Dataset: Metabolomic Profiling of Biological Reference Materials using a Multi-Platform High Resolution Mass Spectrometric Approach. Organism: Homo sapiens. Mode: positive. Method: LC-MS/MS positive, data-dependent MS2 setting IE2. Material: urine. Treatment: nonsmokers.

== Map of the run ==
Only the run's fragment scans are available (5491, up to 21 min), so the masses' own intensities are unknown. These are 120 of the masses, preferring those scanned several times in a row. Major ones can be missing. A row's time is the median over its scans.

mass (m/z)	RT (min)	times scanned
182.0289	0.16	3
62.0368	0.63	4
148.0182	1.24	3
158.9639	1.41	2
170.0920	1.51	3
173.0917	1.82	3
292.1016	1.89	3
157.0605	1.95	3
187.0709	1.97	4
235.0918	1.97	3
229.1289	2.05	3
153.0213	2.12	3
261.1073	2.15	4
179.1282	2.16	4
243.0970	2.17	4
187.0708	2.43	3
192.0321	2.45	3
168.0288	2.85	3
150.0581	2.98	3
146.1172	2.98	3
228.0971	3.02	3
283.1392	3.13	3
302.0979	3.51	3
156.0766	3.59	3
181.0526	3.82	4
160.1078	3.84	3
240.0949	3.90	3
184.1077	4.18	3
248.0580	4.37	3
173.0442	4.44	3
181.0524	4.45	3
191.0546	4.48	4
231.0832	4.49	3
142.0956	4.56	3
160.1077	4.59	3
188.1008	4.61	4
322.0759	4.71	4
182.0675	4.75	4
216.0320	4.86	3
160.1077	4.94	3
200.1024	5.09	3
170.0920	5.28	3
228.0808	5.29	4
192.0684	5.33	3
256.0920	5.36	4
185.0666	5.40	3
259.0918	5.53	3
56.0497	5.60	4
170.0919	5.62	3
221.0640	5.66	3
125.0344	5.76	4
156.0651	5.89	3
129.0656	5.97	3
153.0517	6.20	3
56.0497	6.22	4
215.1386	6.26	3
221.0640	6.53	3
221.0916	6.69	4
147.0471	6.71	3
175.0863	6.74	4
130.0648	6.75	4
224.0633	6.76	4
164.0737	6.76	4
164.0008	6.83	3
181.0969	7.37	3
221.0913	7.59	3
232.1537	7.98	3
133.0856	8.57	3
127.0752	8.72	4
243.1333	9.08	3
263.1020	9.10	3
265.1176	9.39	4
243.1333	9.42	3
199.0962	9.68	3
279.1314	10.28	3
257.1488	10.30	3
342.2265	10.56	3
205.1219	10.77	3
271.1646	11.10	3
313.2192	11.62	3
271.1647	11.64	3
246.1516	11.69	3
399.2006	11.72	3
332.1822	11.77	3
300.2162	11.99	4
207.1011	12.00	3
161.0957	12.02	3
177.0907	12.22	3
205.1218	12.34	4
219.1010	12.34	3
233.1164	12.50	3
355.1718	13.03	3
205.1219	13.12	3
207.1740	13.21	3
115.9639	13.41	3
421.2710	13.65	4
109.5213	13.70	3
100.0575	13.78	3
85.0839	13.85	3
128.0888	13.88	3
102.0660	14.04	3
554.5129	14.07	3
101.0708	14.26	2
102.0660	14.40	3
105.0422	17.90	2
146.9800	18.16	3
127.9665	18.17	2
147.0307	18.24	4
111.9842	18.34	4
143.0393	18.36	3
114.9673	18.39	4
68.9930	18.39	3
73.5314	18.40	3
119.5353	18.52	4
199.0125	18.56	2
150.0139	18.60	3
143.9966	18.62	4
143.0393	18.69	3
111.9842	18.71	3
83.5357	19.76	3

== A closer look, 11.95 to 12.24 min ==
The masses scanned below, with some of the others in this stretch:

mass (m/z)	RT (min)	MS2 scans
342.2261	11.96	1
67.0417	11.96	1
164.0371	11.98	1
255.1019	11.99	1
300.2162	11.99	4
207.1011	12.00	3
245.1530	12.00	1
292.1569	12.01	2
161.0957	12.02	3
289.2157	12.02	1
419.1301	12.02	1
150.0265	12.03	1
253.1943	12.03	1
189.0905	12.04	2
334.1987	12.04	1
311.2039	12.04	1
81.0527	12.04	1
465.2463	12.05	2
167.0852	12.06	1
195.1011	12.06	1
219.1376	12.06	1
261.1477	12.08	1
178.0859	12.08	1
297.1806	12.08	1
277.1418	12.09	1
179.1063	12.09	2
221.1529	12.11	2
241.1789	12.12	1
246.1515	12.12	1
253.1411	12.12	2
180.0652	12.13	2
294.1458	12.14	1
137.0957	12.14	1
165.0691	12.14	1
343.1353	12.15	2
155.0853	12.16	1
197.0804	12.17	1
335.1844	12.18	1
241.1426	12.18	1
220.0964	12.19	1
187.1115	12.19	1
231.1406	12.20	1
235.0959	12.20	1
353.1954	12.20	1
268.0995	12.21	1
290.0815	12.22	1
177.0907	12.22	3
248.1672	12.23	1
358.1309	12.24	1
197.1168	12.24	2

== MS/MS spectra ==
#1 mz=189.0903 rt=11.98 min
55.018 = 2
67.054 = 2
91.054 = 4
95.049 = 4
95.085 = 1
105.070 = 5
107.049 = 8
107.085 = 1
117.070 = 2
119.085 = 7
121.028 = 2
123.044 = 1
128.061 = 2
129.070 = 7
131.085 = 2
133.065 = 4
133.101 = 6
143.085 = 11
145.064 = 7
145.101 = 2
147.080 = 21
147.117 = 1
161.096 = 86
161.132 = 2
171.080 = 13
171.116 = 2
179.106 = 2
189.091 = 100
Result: The ion is C12H13O2+. Confidence 1.00.
Fragment ions: 189.091 precursor | 171.080 C12H11O+ (loss of H2O) | 161.096 C11H13O+ (loss of CO) | 147.080 C10H11O+ (loss of C2H2O) | 145.064 C10H9O+ (loss of C2H4O) | 143.085 C11H11+ (loss of CH2O2) | 133.101 C10H13+ (loss of C2O2) | 133.065 C9H9O+ (loss of C3H4O) | 129.070 C10H9+ (loss of C2H4O2) | 119.085 C9H11+ (loss of C3H2O2) | 107.049 C7H7O+ (loss of C5H6O) | 105.070 C8H9+ (loss of C4H4O2) | 95.049 C6H7O+ (loss of C6H6O) | 91.054 C7H7+ (loss of C5H6O2)

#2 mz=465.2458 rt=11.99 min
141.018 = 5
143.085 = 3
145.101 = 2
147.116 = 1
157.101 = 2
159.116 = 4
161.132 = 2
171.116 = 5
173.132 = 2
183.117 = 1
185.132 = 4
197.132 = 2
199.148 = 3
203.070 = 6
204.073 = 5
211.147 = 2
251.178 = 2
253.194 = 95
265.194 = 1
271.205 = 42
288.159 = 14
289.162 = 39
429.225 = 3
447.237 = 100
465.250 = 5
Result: Ion formula probably C25H37O8+. Confidence 0.58.
Fragment ions: 465.250 precursor | 447.237 C25H35O7+ (loss of H2O) | 271.205 C19H27O+ (loss of C6H10O7) | 253.194 C19H25+ | 203.070 C12H11O3+ | 171.116 C13H15+ | 159.116 C12H15+ | 141.018 C6H5O4+

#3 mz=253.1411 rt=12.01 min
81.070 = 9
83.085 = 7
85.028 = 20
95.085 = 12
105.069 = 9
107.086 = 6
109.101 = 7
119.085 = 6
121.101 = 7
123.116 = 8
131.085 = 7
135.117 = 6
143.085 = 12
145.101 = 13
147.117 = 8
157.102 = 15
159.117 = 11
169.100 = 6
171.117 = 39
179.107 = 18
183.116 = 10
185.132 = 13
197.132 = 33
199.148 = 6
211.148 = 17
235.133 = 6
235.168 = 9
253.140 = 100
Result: Fragments with one fitting formula: 147.117 C11H15+, 145.101 C11H13+, 135.117 C10H15+, 131.085 C10H11+, 123.116 C9H15+, 109.101 C8H13+, 105.069 C8H9+, 95.085 C7H11+, 85.028 C4H5O2+, 83.085 C6H11+, 81.070 C6H9+.

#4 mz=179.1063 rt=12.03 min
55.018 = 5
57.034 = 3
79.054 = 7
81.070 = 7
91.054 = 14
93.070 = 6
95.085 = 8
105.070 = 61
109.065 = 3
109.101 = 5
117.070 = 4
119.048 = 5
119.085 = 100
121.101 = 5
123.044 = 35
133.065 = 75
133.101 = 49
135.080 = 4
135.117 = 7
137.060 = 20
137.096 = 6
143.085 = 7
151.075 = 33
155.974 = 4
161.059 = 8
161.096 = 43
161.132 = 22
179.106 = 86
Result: The ion is C11H15O2+. Confidence 1.00.
Fragment ions: 179.106 precursor | 161.096 C11H13O+ (loss of H2O) | 151.075 C9H11O2+ (loss of C2H4) | 143.085 C11H11+ (loss of 2 H2O) | 137.096 C9H13O+ (loss of C2H2O) | 137.060 C8H9O2+ (loss of C3H6) | 135.117 C10H15+ (loss of CO2) | 133.101 C10H13+ (loss of CH2O2) | 133.065 C9H9O+ (loss of C2H6O) | 123.044 C7H7O2+ (loss of C4H8) | 121.101 C9H13+ (loss of C2H2O2) | 119.085 C9H11+ (loss of C2H4O2) | 119.048 C8H7O+ (loss of C3H8O) | 117.070 C9H9+ (loss of C2H6O2) | 109.101 C8H13+ (loss of C3H2O2) | 105.070 C8H9+ (loss of C3H6O2) | 95.085 C7H11+ (loss of C4H4O2) | 93.070 C7H9+ (loss of C4H6O2) | 91.054 C7H7+ (loss of C4H8O2) | 81.070 C6H9+ (loss of C5H6O2) | 79.054 C6H7+ (loss of C5H8O2) | 55.018 C3H3O+ (loss of C8H12O)

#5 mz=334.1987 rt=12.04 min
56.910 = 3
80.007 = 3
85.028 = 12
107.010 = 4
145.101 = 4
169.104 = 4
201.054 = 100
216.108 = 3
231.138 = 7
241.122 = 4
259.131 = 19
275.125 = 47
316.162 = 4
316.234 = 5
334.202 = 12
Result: Ion formula probably C17H29NNaO4+. Another ion of the same compound would help confirm this.

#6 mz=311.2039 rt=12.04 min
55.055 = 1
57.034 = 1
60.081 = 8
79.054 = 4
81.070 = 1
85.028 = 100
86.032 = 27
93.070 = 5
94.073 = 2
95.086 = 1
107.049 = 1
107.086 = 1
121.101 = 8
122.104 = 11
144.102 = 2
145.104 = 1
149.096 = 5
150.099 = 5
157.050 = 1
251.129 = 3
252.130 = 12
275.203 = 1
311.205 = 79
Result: Precursor loses C3H9N to 252.130. Fragments with one fitting formula: 149.096 C10H13O+, 121.101 C9H13+, 85.028 C4H5O2+, 60.081 C3H10N+. Commonly read as 85.028 (the acylcarnitine marker), though other structures fit.

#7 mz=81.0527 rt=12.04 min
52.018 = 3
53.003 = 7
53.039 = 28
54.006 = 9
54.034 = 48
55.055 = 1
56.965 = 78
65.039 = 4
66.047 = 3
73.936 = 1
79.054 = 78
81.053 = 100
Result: No confident match or formula.

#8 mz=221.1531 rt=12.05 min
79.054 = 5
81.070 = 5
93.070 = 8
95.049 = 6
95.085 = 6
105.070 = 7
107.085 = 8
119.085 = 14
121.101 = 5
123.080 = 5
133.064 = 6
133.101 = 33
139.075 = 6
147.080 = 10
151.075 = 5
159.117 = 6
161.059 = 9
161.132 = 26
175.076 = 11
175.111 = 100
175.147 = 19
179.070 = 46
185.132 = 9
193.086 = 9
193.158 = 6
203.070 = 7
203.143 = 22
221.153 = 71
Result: The ion is C14H21O2+. Confidence 1.00.
Fragment ions: 221.153 precursor | 203.143 C14H19O+ (loss of H2O) | 193.158 C13H21O+ (loss of CO) | 185.132 C14H17+ (loss of 2 H2O) | 175.147 C13H19+ (loss of CH2O2) | 175.111 C12H15O+ (loss of C2H6O) | 161.132 C12H17+ (loss of C2H4O2) | 159.117 C12H15+ (loss of C2H6O2) | 151.075 C9H11O2+ (loss of C5H10) | 147.080 C10H11O+ (loss of C4H10O) | 139.075 C8H11O2+ (loss of C6H10) | 133.101 C10H13+ (loss of C4H8O2) | 133.064 C9H9O+ (loss of C5H12O) | 123.080 C8H11O+ (loss of C6H10O) | 121.101 C9H13+ (loss of C5H8O2) | 119.085 C9H11+ (loss of C5H10O2) | 107.085 C8H11+ (loss of C6H10O2) | 105.070 C8H9+ (loss of C6H12O2) | 95.085 C7H11+ (loss of C7H10O2) | 95.049 C6H7O+ (loss of C8H14O) | 93.070 C7H9+ (loss of C7H12O2) | 81.070 C6H9+ (loss of C8H12O2) | 79.054 C6H7+ (loss of C8H14O2)

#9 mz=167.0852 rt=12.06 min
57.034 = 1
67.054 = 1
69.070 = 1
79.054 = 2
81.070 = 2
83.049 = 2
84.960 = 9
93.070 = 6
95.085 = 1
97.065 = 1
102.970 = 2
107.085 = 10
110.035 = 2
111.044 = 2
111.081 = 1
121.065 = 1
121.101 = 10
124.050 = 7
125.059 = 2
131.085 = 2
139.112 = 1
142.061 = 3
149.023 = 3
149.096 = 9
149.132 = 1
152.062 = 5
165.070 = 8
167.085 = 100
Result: Ion formula probably C13H11+.

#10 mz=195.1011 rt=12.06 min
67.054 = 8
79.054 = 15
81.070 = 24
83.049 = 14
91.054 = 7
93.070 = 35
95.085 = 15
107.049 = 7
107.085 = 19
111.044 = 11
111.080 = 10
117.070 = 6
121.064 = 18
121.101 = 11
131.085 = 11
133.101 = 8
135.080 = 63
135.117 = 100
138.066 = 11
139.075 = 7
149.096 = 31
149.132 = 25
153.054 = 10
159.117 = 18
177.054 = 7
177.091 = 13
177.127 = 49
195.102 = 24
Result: The ion is C11H15O3+. Confidence 1.00.
Fragment ions: 195.102 precursor | 177.091 C11H13O2+ (loss of H2O) | 153.054 C8H9O3+ (loss of C3H6) | 149.096 C10H13O+ (loss of CH2O2) | 139.075 C8H11O2+ (loss of C3H4O) | 135.080 C9H11O+ (loss of C2H4O2) | 133.101 C10H13+ (loss of CH2O3) | 131.085 C10H11+ (loss of CH2O2 + H2O) | 121.101 C9H13+ (loss of C2H2O3) | 121.064 C8H9O+ (loss of C3H6O2) | 117.070 C9H9+ (loss of C2H6O3) | 111.080 C7H11O+ (loss of C4H4O2) | 111.044 C6H7O2+ (loss of C5H8O) | 107.085 C8H11+ (loss of C3H4O3) | 107.049 C7H7O+ (loss of C4H8O2) | 95.085 C7H11+ (loss of C4H4O3) | 93.070 C7H9+ (loss of C4H6O3) | 91.054 C7H7+ (loss of C4H8O3) | 83.049 C5H7O+ (loss of C6H8O2) | 81.070 C6H9+ (loss of C5H6O3) | 79.054 C6H7+ (loss of C5H8O3) | 67.054 C5H7+ (loss of C6H8O3)

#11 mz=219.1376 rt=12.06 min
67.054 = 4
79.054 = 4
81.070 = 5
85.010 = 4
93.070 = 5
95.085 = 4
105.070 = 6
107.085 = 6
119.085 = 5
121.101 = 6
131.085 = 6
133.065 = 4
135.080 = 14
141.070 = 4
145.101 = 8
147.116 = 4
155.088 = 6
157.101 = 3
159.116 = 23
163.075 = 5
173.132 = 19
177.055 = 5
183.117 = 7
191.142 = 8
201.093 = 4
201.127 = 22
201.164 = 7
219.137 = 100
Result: The ion is C14H19O2+. Confidence 1.00.
Fragment ions: 219.137 precursor | 201.127 C14H17O+ (loss of H2O) | 191.142 C13H19O+ (loss of CO) | 183.117 C14H15+ (loss of 2 H2O) | 173.132 C13H17+ (loss of CH2O2) | 163.075 C10H11O2+ (loss of C4H8) | 159.116 C12H15+ (loss of C2H4O2) | 157.101 C12H13+ (loss of C2H6O2) | 147.116 C11H15+ (loss of C3H4O2) | 145.101 C11H13+ (loss of C3H6O2) | 141.070 C11H9+ | 135.080 C9H11O+ (loss of C5H8O) | 133.065 C9H9O+ (loss of C5H10O) | 131.085 C10H11+ (loss of C4H8O2) | 121.101 C9H13+ (loss of C5H6O2) | 119.085 C9H11+ (loss of C5H8O2) | 107.085 C8H11+ (loss of C6H8O2) | 105.070 C8H9+ (loss of C6H10O2) | 95.085 C7H11+ (loss of C7H8O2) | 93.070 C7H9+ (loss of C7H10O2) | 81.070 C6H9+ (loss of C8H10O2) | 79.054 C6H7+ (loss of C8H12O2) | 67.054 C5H7+ (loss of C9H12O2)

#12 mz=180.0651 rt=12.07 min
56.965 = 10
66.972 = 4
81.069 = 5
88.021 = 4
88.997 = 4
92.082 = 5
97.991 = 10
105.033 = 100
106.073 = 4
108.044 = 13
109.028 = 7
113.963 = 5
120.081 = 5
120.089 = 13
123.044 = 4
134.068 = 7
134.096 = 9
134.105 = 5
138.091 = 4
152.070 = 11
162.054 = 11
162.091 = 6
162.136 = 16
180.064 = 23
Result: Likely formula C9H9NO3 ([M+H]+, ion C9H10NO3+). A better scan would help confirm this. Confidence 0.89.
Fragment ions: 180.064 precursor | 162.054 C9H8NO2+ (loss of H2O) | 152.070 C8H10NO2+ (loss of CO) | 123.044 C7H7O2+ (loss of C2H3NO) | 109.028 C6H5O2+ (loss of C3H5NO) | 108.044 C6H6NO+ (loss of C3H4O2) | 105.033 C7H5O+ (loss of C2H5NO2) | 81.069 C6H9+ (loss of C3HNO3)
Chance of each structure for C9H9NO3 [M+H]+: Hippuric acid, O=C(O)CNC(=O)c1ccccc1, p=35% | Erbstatin, O=CNC=Cc1cc(O)ccc1O, p=4% | something else, p=61%

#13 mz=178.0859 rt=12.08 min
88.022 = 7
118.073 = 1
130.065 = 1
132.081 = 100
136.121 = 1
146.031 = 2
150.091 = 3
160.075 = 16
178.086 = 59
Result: Likely formula C10H11NO2 ([M+H]+, ion C10H12NO2+). Confidence 0.81.
Fragment ions: 178.086 precursor | 160.075 C10H10NO+ (loss of H2O) | 132.081 C9H10N+ (loss of CH2O2)

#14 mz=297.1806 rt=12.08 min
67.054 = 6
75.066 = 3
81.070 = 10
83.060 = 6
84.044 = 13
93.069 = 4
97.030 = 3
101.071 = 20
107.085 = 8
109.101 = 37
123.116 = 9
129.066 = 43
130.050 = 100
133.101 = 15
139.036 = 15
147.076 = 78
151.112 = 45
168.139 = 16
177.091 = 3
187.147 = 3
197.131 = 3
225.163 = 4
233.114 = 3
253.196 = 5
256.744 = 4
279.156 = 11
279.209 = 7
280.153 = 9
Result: Likely formula C15H24N2O4 ([M+H]+, ion C15H25N2O4+). Confidence 0.72. Likely class: Carboxylic acids and derivatives.
Fragment ions: 168.139 C10H18NO+ (loss of C5H7NO3) | 151.112 C10H15O+ (loss of C5H10N2O3) | 147.076 C5H11N2O3+ (loss of C10H14O) | 133.101 C10H13+ (loss of C5H12N2O4) | 130.050 C5H8NO3+ (loss of C10H17NO) | 129.066 C5H9N2O2+ (loss of C10H16O2) | 123.116 C9H15+ (loss of C6H10N2O4) | 109.101 C8H13+ (loss of C7H12N2O4) | 107.085 C8H11+ (loss of C7H14N2O4) | 101.071 C4H9N2O+ (loss of C11H16O3) | 93.069 C7H9+ | 84.044 C4H6NO+ | 83.060 C4H7N2+ | 81.070 C6H9+ | 67.054 C5H7+

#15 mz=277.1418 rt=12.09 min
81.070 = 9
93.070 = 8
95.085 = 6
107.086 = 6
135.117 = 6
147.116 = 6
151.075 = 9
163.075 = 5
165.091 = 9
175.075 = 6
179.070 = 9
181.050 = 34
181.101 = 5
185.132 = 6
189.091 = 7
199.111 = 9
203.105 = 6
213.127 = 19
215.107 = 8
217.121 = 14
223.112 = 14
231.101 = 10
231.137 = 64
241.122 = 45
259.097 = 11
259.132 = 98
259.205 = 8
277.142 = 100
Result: The ion is C16H21O4+. Confidence 0.99.
Fragment ions: 277.142 precursor | 259.132 C16H19O3+ (loss of H2O) | 241.122 C16H17O2+ (loss of 2 H2O) | 231.137 C15H19O2+ (loss of CH2O2) | 231.101 C14H15O3+ (loss of C2H6O) | 223.112 C16H15O+ (loss of 3 H2O) | 217.121 C14H17O2+ (loss of C2H4O2) | 215.107 C14H15O2+ (loss of C2H6O2) | 213.127 C15H17O+ (loss of CH2O2 + H2O) | 203.105 C13H15O2+ (loss of C3H6O2) | 199.111 C14H15O+ (loss of C2H6O3) | 189.091 C12H13O2+ (loss of C4H8O2) | 185.132 C14H17+ (loss of C2H4O4) | 181.101 C14H13+ | 181.050 C9H9O4+ (loss of C7H12) | 179.070 C10H11O3+ (loss of C6H10O) | 175.075 C11H11O2+ (loss of C5H10O2) | 165.091 C10H13O2+ (loss of C6H8O2) | 163.075 C10H11O2+ (loss of C6H10O2) | 151.075 C9H11O2+ (loss of C7H10O2) | 147.116 C11H15+ (loss of C5H6O4) | 135.117 C10H15+ (loss of C6H6O4) | 107.086 C8H11+ (loss of C8H10O4) | 95.085 C7H11+ (loss of C9H10O4) | 93.070 C7H9+ (loss of C9H12O4) | 81.070 C6H9+ (loss of C10H12O4)
Chance of each structure: CC(=CCC1=C(C)C(=O)C(C)=C(C)C1=O)CCC(=O)O as [M+H]+, p=23% | CC1=C(C)C(=O)C(CCC2(C)CCC(=O)O2)=C(C)C1=O as [M+H]+, p=13% | Tocopheronic acid, CC1=C(C)C(=O)C(CCC(C)(O)CCC(=O)O)=C(C)C1=O as [M+H-H2O]+, p=10% | something else, p=54%

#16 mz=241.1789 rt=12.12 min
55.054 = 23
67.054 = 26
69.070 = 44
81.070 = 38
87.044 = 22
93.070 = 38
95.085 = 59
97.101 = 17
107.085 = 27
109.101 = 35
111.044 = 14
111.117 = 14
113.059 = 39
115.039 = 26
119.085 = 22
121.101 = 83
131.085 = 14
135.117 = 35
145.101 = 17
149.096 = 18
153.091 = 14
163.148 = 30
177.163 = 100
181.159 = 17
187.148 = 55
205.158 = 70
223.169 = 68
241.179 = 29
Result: Likely formula C14H24O3 ([M+H]+, ion C14H25O3+). Confidence 0.84.
Fragment ions: 241.179 precursor | 223.169 C14H23O2+ (loss of H2O) | 205.158 C14H21O+ (loss of 2 H2O) | 187.148 C14H19+ (loss of 3 H2O) | 181.159 C12H21O+ (loss of C2H4O2) | 177.163 C13H21+ (loss of CH2O2 + H2O) | 163.148 C12H19+ (loss of C2H6O3) | 153.091 C9H13O2+ (loss of C5H12O) | 145.101 C11H13+ | 135.117 C10H15+ (loss of C4H10O3) | 131.085 C10H11+ | 121.101 C9H13+ (loss of C5H12O3) | 119.085 C9H11+ | 115.039 C5H7O3+ (loss of C9H18) | 113.059 C6H9O2+ (loss of C8H16O) | 111.117 C8H15+ (loss of C6H10O3) | 111.044 C6H7O2+ (loss of C8H18O) | 109.101 C8H13+ (loss of C6H12O3) | 107.085 C8H11+ (loss of C6H14O3) | 97.101 C7H13+ (loss of C7H12O3) | 95.085 C7H11+ (loss of C7H14O3) | 93.070 C7H9+ (loss of C7H16O3) | 87.044 C4H7O2+ (loss of C10H18O) | 81.070 C6H9+ (loss of C8H16O3) | 69.070 C5H9+ (loss of C9H16O3) | 67.054 C5H7+ (loss of C9H18O3) | 55.054 C4H7+ (loss of C10H18O3)

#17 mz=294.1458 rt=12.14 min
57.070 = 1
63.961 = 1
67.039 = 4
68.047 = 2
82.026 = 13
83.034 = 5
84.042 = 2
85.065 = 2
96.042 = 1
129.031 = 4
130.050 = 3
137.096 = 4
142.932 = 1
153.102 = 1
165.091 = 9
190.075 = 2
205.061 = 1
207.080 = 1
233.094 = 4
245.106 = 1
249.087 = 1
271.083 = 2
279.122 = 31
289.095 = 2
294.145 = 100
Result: Ion formula probably C17H21NNaO2+. Confidence 0.51.
Fragment ions: 294.145 precursor | 279.122 C16H18NNaO2+• | 233.094 C15H14NaO+ (loss of C2H7NO) | 165.091 C10H13O2+ (loss of C7H8NNa) | 137.096 C9H13O+ (loss of C8H8NNaO) | 129.031 C7H6NaO+ (loss of C10H15NO) | 85.065 C5H9O+ | 84.042 C2H7NNaO+ | 82.026 C2H5NNaO+ | 68.047 C2H7NNa+

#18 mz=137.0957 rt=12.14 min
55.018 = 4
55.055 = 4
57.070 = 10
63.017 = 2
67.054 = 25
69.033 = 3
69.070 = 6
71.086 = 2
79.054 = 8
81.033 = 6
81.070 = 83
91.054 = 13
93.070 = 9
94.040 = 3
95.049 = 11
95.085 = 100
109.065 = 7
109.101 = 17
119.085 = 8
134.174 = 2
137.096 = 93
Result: The ion is C9H13O+. Confidence 1.00.
Fragment ions: 137.096 precursor | 119.085 C9H11+ (loss of H2O) | 109.101 C8H13+ (loss of CO) | 109.065 C7H9O+ (loss of C2H4) | 95.085 C7H11+ (loss of C2H2O) | 95.049 C6H7O+ (loss of C3H6) | 93.070 C7H9+ (loss of C2H4O) | 91.054 C7H7+ (loss of C2H6O) | 81.070 C6H9+ (loss of C3H4O) | 81.033 C5H5O+ (loss of C4H8) | 79.054 C6H7+ (loss of C3H6O) | 69.070 C5H9+ (loss of C4H4O) | 67.054 C5H7+ (loss of C4H6O) | 57.070 C4H9+ (loss of C5H4O) | 55.055 C4H7+ (loss of C5H6O) | 55.018 C3H3O+ (loss of C6H10)

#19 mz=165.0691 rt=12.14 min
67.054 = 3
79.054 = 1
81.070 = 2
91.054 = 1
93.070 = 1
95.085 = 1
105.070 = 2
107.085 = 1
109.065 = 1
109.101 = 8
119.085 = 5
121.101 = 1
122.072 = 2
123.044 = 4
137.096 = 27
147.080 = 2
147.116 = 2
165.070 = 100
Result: Unassigned.

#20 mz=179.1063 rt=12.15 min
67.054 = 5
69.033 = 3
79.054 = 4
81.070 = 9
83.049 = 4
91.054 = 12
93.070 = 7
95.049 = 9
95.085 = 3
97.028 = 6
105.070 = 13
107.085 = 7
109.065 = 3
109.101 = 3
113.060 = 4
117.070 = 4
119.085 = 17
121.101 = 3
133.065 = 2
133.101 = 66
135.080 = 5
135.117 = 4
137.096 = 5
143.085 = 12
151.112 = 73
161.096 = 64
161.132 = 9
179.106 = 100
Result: The ion is C11H15O2+. Confidence 1.00.
Fragment ions: 179.106 precursor | 161.096 C11H13O+ (loss of H2O) | 151.112 C10H15O+ (loss of CO) | 143.085 C11H11+ (loss of 2 H2O) | 137.096 C9H13O+ (loss of C2H2O) | 135.117 C10H15+ (loss of CO2) | 135.080 C9H11O+ (loss of C2H4O) | 133.101 C10H13+ (loss of CH2O2) | 119.085 C9H11+ (loss of C2H4O2) | 117.070 C9H9+ (loss of C2H6O2) | 113.060 C6H9O2+ (loss of C5H6) | 109.101 C8H13+ (loss of C3H2O2) | 109.065 C7H9O+ (loss of C4H6O) | 107.085 C8H11+ (loss of C3H4O2) | 105.070 C8H9+ (loss of C3H6O2) | 97.028 C5H5O2+ (loss of C6H10) | 95.085 C7H11+ (loss of C4H4O2) | 95.049 C6H7O+ (loss of C5H8O) | 93.070 C7H9+ (loss of C4H6O2) | 91.054 C7H7+ (loss of C4H8O2) | 83.049 C5H7O+ (loss of C6H8O) | 81.070 C6H9+ (loss of C5H6O2) | 79.054 C6H7+ (loss of C5H8O2) | 69.033 C4H5O+ (loss of C7H10O) | 67.054 C5H7+ (loss of C6H8O2)

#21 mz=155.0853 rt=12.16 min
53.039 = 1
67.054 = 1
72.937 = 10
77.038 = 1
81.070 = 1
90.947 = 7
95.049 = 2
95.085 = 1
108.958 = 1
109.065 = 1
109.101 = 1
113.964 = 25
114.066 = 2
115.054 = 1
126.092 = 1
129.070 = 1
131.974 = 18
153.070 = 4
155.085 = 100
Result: The ion is C12H11+. Possibly formed in the source.

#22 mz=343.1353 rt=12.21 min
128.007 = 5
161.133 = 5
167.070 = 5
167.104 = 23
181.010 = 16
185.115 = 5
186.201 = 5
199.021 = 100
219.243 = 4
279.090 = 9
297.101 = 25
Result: Likely formula C14H24O8 ([M+Na]+, ion C14H24NaO8+). Confidence 0.96. Likely class: Organooxygen compounds.
Fragment ions: 199.021 C6H8NaO6+ (loss of C8H16O2) | 185.115 C8H18NaO3+ (loss of C6H6O5) | 181.010 C6H6NaO5+ (loss of C8H18O3) | 167.104 C8H16NaO2+ (loss of C6H8O6) | 167.070 C9H11O3+
Chance of each structure for C14H24O8 [M+Na]+: Valproic acid acyl-glucuronide, CCCC(CCC)C(=O)OC1OC(C(=O)O)C(O)C(O)C1O, p=16% | Octanoylglucuronide, CCCCCCCC(=O)OC1OC(C(=O)O)C(O)C(O)C1O, p=4% | CCCCC(CC)C(=O)OC1OC(C(=O)O)C(O)C(O)C1O, p=4% | something else, p=76%

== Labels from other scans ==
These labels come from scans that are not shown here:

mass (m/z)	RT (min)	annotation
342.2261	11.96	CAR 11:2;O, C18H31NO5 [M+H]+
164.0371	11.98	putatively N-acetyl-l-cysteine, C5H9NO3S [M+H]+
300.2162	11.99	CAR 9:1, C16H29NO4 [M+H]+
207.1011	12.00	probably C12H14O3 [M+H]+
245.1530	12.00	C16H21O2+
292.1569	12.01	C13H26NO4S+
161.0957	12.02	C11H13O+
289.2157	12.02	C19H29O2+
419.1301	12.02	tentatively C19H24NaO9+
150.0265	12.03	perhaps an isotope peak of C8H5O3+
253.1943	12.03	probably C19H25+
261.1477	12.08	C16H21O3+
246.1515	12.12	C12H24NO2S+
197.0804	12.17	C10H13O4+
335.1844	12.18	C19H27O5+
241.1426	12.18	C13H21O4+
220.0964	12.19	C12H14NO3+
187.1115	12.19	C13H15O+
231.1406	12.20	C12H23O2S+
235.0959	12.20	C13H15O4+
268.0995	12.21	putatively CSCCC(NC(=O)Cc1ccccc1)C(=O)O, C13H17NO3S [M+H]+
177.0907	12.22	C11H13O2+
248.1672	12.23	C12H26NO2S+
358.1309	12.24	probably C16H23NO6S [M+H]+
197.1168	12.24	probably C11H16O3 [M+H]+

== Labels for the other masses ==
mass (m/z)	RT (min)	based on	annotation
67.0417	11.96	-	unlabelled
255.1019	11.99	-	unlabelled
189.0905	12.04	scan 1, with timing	probably [M+H-H2O]+ of the molecule that gives 207.1011 (C12H14O3)
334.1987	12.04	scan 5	tentatively C17H29NNaO4+
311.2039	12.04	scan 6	unlabelled
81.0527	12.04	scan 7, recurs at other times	unlabelled (perhaps background, or a peak's tail)
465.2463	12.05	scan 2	tentatively C25H37O8+
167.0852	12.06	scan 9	tentatively C13H11+
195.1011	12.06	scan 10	C11H15O3+
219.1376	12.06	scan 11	C14H19O2+
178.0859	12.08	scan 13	probably C10H11NO2 [M+H]+
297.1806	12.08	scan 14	probably C15H24N2O4 [M+H]+
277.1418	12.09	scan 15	C16H21O4+
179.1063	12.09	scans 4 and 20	C11H15O2+
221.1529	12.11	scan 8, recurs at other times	C14H21O2+ (perhaps background, or a peak's tail)
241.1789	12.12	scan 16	probably C14H24O3 [M+H]+
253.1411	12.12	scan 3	unlabelled
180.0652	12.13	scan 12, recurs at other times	probably C9H9NO3 [M+H]+ (perhaps background, or a peak's tail)
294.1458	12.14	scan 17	tentatively C17H21NNaO2+
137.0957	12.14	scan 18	C9H13O+
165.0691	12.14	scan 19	unlabelled
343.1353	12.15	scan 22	probably C14H24O8 [M+Na]+
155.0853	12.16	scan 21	probably C12H11+
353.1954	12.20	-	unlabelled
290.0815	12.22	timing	probably [M+Na]+ of the molecule that gives 268.0995 (putatively CSCCC(NC(=O)Cc1ccccc1)C(=O)O)

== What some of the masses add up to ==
- At 12.00 min, 2 masses probably come from one molecule, C12H14O3: 207.1011 [M+H]+ and 189.0905 [M+H-H2O]+.
- At 12.21 min, 2 masses probably come from one molecule, putatively CSCCC(NC(=O)Cc1ccccc1)C(=O)O (C13H17NO3S): 268.0995 [M+H]+ and 290.0815 [M+Na]+.